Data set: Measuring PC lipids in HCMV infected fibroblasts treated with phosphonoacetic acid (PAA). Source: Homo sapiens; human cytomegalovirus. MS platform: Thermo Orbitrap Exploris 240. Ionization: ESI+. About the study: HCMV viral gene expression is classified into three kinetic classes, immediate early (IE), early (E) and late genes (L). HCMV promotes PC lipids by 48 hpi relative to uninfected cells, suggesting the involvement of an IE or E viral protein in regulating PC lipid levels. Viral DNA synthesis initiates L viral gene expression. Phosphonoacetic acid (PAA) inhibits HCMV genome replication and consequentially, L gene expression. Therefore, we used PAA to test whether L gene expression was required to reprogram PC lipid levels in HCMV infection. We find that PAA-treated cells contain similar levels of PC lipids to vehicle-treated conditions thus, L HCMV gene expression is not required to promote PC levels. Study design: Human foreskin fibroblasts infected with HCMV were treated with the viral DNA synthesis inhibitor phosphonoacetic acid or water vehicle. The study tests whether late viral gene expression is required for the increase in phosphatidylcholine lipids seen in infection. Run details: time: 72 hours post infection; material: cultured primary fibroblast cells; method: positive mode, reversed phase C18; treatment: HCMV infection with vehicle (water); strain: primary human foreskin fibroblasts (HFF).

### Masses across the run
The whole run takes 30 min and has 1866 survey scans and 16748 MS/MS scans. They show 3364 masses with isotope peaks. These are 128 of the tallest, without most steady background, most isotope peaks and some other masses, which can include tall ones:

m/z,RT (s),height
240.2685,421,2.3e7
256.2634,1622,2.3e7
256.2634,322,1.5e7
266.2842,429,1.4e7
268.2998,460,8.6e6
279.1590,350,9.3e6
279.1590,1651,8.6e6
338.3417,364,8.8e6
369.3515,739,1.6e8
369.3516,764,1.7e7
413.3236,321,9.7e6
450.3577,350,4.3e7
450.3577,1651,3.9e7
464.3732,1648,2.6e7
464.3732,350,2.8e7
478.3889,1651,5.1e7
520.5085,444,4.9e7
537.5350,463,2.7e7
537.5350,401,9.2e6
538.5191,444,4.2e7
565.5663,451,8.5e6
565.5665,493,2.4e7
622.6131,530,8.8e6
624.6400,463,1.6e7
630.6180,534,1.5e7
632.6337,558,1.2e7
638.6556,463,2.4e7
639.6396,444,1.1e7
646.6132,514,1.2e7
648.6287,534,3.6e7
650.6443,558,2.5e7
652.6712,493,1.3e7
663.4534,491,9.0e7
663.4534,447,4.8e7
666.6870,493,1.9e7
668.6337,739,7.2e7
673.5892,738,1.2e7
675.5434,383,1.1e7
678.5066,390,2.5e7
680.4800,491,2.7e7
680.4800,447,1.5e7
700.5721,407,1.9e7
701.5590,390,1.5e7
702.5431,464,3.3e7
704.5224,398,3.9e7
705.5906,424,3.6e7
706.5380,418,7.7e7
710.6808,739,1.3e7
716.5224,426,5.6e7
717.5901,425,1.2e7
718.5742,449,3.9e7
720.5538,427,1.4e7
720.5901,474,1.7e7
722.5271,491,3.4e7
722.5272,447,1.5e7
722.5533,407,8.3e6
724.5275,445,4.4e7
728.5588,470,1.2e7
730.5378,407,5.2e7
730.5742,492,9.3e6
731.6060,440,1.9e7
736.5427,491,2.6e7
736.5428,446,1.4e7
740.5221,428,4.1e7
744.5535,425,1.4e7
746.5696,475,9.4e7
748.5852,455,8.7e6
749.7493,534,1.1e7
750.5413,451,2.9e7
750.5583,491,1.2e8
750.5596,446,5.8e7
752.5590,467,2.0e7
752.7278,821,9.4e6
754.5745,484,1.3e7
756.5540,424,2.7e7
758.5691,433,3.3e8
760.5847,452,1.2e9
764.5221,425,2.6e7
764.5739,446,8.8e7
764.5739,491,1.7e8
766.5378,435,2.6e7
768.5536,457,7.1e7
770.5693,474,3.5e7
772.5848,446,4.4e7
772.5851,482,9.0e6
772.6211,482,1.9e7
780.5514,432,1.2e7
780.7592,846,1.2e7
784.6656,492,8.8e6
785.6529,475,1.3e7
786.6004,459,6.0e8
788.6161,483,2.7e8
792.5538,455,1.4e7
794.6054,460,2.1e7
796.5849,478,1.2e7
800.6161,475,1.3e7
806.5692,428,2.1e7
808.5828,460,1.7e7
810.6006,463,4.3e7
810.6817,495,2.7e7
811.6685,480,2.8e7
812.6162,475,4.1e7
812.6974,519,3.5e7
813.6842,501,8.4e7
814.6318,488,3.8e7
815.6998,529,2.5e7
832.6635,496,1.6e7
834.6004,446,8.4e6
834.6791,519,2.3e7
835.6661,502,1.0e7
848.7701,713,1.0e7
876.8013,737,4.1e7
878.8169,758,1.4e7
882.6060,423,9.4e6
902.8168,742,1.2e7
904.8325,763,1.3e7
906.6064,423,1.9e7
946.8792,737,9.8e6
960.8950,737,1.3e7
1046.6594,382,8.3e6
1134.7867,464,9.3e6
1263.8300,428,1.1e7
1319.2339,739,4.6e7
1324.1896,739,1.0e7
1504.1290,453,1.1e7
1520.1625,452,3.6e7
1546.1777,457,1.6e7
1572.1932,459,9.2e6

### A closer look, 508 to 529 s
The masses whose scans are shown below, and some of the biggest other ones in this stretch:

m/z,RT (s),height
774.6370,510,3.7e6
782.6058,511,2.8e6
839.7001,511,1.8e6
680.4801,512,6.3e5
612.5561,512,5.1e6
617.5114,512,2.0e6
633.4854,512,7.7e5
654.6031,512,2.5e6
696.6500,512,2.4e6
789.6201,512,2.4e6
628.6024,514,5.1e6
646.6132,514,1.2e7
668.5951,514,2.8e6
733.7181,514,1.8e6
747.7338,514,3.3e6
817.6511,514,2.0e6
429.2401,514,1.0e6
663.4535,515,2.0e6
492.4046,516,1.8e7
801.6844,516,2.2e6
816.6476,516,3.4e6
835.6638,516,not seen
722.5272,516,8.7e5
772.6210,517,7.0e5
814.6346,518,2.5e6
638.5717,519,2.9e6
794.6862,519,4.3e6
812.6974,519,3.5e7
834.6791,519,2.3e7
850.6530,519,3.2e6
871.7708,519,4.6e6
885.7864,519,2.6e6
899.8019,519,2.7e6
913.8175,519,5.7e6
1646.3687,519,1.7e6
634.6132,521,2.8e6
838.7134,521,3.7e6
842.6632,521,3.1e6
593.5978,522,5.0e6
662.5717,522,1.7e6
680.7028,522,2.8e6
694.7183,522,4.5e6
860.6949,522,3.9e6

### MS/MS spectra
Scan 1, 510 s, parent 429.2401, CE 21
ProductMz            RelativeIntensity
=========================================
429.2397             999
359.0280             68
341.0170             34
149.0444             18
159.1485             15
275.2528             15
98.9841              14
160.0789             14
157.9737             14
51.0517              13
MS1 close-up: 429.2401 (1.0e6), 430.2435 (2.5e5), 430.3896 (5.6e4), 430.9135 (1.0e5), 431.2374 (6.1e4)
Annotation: Reads as siloxane background ion. This scan alone may not settle the call. Confidence 0.93.

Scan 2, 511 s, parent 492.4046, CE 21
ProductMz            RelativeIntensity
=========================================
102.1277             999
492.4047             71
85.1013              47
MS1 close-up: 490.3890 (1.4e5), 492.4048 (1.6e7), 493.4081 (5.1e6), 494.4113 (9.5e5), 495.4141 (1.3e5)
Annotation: Best ion formula, uncertain: C30H54NO4+. Confidence 0.58.
Fragment ions:
- 85.1013 C6H13+
- 102.1277 C6H16N+
- 492.4047 C30H54NO4+ precursor

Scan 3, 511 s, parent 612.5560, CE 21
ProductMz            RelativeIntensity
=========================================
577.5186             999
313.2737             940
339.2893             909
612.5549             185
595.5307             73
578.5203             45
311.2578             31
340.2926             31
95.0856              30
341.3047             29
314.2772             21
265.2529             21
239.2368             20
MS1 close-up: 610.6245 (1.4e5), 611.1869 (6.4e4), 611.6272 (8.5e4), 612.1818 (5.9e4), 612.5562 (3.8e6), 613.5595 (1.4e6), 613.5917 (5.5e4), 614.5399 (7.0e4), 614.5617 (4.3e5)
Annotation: diacylglycerol; DG 16:0_18:1; C37H70O5; [M+NH4]+. Double-bond positions are not determined.
Fragment ions:
- 313.2737 C19H37O3+
- 339.2893 C21H39O3+
- 577.5186 C37H69O4+ (H2O + NH3 lost)
- 595.5307 C37H71O5+ (NH3 lost)
- 612.5549 C37H74NO5+ precursor

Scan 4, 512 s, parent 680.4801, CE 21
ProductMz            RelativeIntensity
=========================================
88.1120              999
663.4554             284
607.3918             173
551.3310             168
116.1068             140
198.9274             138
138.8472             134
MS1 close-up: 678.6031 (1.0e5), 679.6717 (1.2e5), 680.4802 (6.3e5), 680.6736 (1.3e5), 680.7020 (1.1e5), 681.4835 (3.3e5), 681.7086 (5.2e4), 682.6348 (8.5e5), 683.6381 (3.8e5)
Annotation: Best ion formula, uncertain: C42H67NO4P+. Confidence 0.57.
Fragment ions:
- 607.3918 C38H56O4P+ (C4H11N lost)
- 663.4554 C42H64O4P+ (NH3 lost)

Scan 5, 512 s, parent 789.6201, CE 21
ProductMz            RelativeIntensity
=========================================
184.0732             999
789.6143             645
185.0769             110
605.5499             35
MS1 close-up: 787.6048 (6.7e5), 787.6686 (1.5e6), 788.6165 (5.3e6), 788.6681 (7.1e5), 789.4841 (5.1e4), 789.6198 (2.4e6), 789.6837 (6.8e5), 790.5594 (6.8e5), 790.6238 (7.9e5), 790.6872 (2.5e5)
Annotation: Probably PC 36:1, C44H86NO8P, as [M+H]+. The selected precursor is its M+1 isotope peak. Confidence 0.85.

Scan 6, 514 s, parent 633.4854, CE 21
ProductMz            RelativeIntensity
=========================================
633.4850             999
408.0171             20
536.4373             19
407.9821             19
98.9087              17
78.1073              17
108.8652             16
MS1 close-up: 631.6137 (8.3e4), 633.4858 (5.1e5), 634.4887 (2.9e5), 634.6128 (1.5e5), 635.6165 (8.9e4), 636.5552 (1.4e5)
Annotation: Comes out with scan 3, and together they fit one molecule, C37H70O5, as [M+NH4]+ there and [M+K]+ here. That would make the ion C37H70KO5+.

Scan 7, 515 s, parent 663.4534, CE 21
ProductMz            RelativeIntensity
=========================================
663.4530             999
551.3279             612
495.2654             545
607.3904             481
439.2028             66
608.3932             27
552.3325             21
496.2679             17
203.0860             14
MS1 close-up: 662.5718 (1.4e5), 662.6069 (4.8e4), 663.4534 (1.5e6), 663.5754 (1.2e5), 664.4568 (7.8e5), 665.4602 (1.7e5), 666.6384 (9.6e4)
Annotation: [M+H]+ of C42H63O4P, probably Tris(2,4-di-tert-butylphenyl)phosphate, CC(C)(C)c1ccc(OP(=O)(Oc2ccc(C(C)(C)C)cc2C(C)(C)C)Oc2ccc(C(C)(C)C)cc2C(C)(C)C)c(C(C)(C)C)c1. Confidence 0.81. Likely class: Organic phosphoric acids and derivatives.
Chance of each structure for C42H63O4P [M+H]+:
- 81% Tris(2,4-di-tert-butylphenyl)phosphate, CC(C)(C)c1ccc(OP(=O)(Oc2ccc(C(C)(C)C)cc2C(C)(C)C)Oc2ccc(C(C)(C)C)cc2C(C)(C)C)c(C(C)(C)C)c1
- 19% something else
Fragment ions:
- 439.2028 C26H32O4P+
- 495.2654 C30H40O4P+ (C12H24 lost)
- 551.3279 C34H48O4P+ (C8H16 lost)
- 607.3904 C38H56O4P+ (C4H8 lost)
- 663.4530 C42H64O4P+ precursor

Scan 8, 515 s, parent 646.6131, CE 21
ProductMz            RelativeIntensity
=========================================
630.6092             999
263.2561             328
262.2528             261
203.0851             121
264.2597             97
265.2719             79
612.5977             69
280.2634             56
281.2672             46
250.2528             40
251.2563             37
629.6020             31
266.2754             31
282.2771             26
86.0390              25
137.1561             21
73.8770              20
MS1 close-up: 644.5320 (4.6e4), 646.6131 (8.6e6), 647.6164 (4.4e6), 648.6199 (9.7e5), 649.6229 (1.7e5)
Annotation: Best ion formula, uncertain: C42H80NO3+. Some main peaks are unassigned, so the spectrum may be mixed.

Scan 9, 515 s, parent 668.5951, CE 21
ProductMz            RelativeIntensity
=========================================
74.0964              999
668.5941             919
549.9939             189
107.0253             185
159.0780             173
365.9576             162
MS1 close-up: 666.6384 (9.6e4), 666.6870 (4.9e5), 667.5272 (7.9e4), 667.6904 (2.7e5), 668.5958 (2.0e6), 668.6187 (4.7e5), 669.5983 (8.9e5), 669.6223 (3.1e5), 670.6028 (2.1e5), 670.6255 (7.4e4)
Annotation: Comes out with scan 8, and the two masses fit one molecule, C42H79NO3, as [M+H]+ there and [M+Na]+ here. Probably Cer 42:3;O2, C42H79NO3, as [M+Na]+. Another ion of the same compound would help confirm this. Confidence 0.79.
Fragment ions:
- 74.0964 C4H12N+
- 159.0780 C9H12NaO+
- 668.5941 C42H79NNaO3+ precursor

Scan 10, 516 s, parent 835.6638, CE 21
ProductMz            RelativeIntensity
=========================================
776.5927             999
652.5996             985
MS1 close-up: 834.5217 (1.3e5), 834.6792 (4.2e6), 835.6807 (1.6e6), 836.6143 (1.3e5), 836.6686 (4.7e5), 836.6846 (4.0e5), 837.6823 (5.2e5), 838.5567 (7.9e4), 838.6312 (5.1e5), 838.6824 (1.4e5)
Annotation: C47H93N2NaO6P+; most likely C47H93N2O6P as [M+Na]+. No structure assigned. Confidence 0.75.
Fragment ions:
- 652.5996 C42H79NNaO2+ (C5H14NO4P lost)
- 776.5927 C44H84NNaO6P+ (C3H9N lost)

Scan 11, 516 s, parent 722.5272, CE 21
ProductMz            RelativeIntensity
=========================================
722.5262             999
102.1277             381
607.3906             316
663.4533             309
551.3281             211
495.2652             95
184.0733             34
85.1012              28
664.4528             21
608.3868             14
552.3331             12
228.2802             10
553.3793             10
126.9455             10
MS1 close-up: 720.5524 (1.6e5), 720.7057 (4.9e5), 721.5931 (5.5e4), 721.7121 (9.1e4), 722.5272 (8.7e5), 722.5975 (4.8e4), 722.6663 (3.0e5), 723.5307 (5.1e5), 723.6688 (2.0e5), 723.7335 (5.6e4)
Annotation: Neutral losses: C3H9N to 663.4533. Formula candidates: C45H73NO4P+ 0.27. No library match.

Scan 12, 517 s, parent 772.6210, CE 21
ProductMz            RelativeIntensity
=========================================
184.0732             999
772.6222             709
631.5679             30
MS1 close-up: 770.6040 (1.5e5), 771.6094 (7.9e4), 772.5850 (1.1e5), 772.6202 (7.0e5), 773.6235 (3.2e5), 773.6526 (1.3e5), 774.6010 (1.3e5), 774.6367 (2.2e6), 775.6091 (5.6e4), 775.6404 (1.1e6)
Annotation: C44H87NO7P+; most likely C44H86NO7P as [M+H]+. No structure assigned. Confidence 0.73. Likely class: Glycerophospholipids.
Fragment ions:
- 184.0732 C5H15NO4P+
- 772.6222 C44H87NO7P+ precursor

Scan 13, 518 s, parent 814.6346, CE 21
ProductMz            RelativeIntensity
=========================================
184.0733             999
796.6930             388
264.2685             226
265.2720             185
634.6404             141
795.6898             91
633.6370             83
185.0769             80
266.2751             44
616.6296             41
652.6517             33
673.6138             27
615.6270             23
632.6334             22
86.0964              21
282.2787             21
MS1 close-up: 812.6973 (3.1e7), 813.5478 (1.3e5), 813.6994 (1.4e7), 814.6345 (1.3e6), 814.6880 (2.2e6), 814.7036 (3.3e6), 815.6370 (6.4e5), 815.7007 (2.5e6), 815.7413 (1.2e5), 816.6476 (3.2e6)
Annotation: C46H89NO8P+; most likely C46H88NO8P as [M+H]+. No structure assigned. Confidence 0.82. Likely class: Glycerophospholipids. This scan alone may not settle the call. The spectrum may be mixed.
Fragment ions:
- 184.0733 C5H15NO4P+
- 264.2685 C18H34N+

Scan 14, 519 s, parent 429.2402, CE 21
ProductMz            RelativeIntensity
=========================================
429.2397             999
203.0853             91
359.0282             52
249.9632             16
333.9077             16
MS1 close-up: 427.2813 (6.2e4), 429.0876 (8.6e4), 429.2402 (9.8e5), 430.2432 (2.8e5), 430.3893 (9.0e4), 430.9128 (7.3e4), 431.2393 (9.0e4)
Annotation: Reads as siloxane background ion. This scan alone may not settle the call. Confidence 0.93.

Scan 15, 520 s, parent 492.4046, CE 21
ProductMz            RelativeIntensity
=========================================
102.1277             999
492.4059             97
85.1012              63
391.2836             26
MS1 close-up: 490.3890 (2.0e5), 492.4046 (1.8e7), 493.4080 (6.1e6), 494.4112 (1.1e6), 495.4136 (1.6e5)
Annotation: [M+H]+ of C30H53NO4; best candidate, uncertain: CCCCCCNC(=O)CCC(C)C1CCC2C3C(O)CC4CC(O)CCC4(C)C3CC(O)C12C. Confidence 0.51.
Chance of each structure for C30H53NO4 [M+H]+:
- 51% CCCCCCNC(=O)CCC(C)C1CCC2C3C(O)CC4CC(O)CCC4(C)C3CC(O)C12C
- 4% CCCCCCNC(=O)CCC(C)C1CCC2C3C(O)C(O)C4CC(O)CCC4(C)C3CCC12C (in silico)
- 45% something else
Fragment ions:
- 85.1012 C6H13+
- 102.1277 C6H16N+
- 492.4059 C30H54NO4+ precursor

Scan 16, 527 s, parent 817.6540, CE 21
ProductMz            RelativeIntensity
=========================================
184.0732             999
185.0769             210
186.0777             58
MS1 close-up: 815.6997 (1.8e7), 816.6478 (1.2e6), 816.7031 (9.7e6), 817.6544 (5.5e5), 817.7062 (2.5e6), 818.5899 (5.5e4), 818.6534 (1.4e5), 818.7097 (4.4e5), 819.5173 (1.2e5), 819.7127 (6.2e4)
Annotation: Lipid PC 38:1 (C46H90NO8P, [M+H]+); chains and positions are not fixed. The selected precursor is its M+1 isotope peak. Confidence 0.93. The spectrum may be mixed.

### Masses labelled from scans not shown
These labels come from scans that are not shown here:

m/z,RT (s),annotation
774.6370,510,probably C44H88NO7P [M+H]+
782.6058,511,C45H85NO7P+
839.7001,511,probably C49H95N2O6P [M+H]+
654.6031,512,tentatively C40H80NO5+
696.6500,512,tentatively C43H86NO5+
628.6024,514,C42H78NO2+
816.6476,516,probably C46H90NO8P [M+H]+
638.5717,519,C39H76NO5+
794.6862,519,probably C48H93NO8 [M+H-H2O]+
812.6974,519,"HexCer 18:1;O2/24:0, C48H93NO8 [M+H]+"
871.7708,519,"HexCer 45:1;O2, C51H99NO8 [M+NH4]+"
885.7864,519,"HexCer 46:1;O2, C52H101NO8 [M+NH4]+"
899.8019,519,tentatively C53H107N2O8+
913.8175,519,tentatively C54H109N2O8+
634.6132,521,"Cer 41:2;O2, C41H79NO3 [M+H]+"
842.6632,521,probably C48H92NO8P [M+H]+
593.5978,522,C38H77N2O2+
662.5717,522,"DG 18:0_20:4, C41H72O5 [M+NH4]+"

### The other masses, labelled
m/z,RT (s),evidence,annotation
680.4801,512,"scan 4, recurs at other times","tentatively C42H67NO4P+ (perhaps background, or a peak's tail)"
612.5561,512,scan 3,"DG 16:0_18:1, C37H70O5 [M+NH4]+"
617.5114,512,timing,probably [M+Na]+ of the molecule that gives 612.5561 (DG 16:0_18:1)
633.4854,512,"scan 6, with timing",probably [M+K]+ of the molecule that gives 612.5561 (DG 16:0_18:1)
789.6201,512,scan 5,perhaps an isotope peak of C44H87NO8P+
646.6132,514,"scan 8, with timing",probably [M+H]+ of the molecule that gives 668.5951 (likely Cer 42:3;O2)
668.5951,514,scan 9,"likely Cer 42:3;O2, C42H79NO3 [M+Na]+"
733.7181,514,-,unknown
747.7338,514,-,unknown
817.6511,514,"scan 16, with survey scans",probably an isotope peak of 816.6476
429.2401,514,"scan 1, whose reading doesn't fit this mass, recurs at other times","unknown (perhaps background, or a peak's tail)"
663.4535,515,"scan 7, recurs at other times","likely Tris(2,4-di-tert-butylphenyl)phosphate, C42H63O4P [M+H]+, usually a lab contaminant (perhaps background, or a peak's tail)"
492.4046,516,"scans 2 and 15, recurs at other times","tentatively CCCCCCNC(=O)CCC(C)C1CCC2C3C(O)CC4CC(O)CCC4(C)C3CC(O)C12C, C30H53NO4 [M+H]+ (perhaps background, or a peak's tail)"
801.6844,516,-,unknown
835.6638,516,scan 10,"probably C47H93N2O6P [M+Na]+ (not in the survey scan, so doubtful)"
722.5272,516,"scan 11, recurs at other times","unknown (perhaps background, or a peak's tail)"
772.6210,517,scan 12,probably C44H86NO7P [M+H]+
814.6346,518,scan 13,probably C46H88NO8P [M+H]+ (the spectrum may be mixed)
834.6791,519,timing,probably [M+Na]+ of the molecule that gives 812.6974 (HexCer 18:1;O2/24:0)
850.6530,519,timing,probably [M+K]+ of the molecule that gives 812.6974 (HexCer 18:1;O2/24:0)
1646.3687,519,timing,probably [2M+Na]+ of the molecule that gives 812.6974 (HexCer 18:1;O2/24:0)
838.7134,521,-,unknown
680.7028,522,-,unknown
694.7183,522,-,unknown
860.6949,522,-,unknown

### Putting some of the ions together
- At 512 s, 3 masses probably come from one molecule, DG 16:0_18:1 (C37H70O5): 612.5561 [M+NH4]+, 617.5114 [M+Na]+ and 633.4854 [M+K]+.
- At 514 s, 2 masses probably come from one molecule, likely Cer 42:3;O2 (C42H79NO3): 668.5951 [M+Na]+ and 646.6132 [M+H]+.
- At 519 s, 4 masses probably come from one molecule, HexCer 18:1;O2/24:0 (C48H93NO8): 812.6974 [M+H]+, 834.6791 [M+Na]+, 850.6530 [M+K]+ and 1646.3687 [2M+Na]+.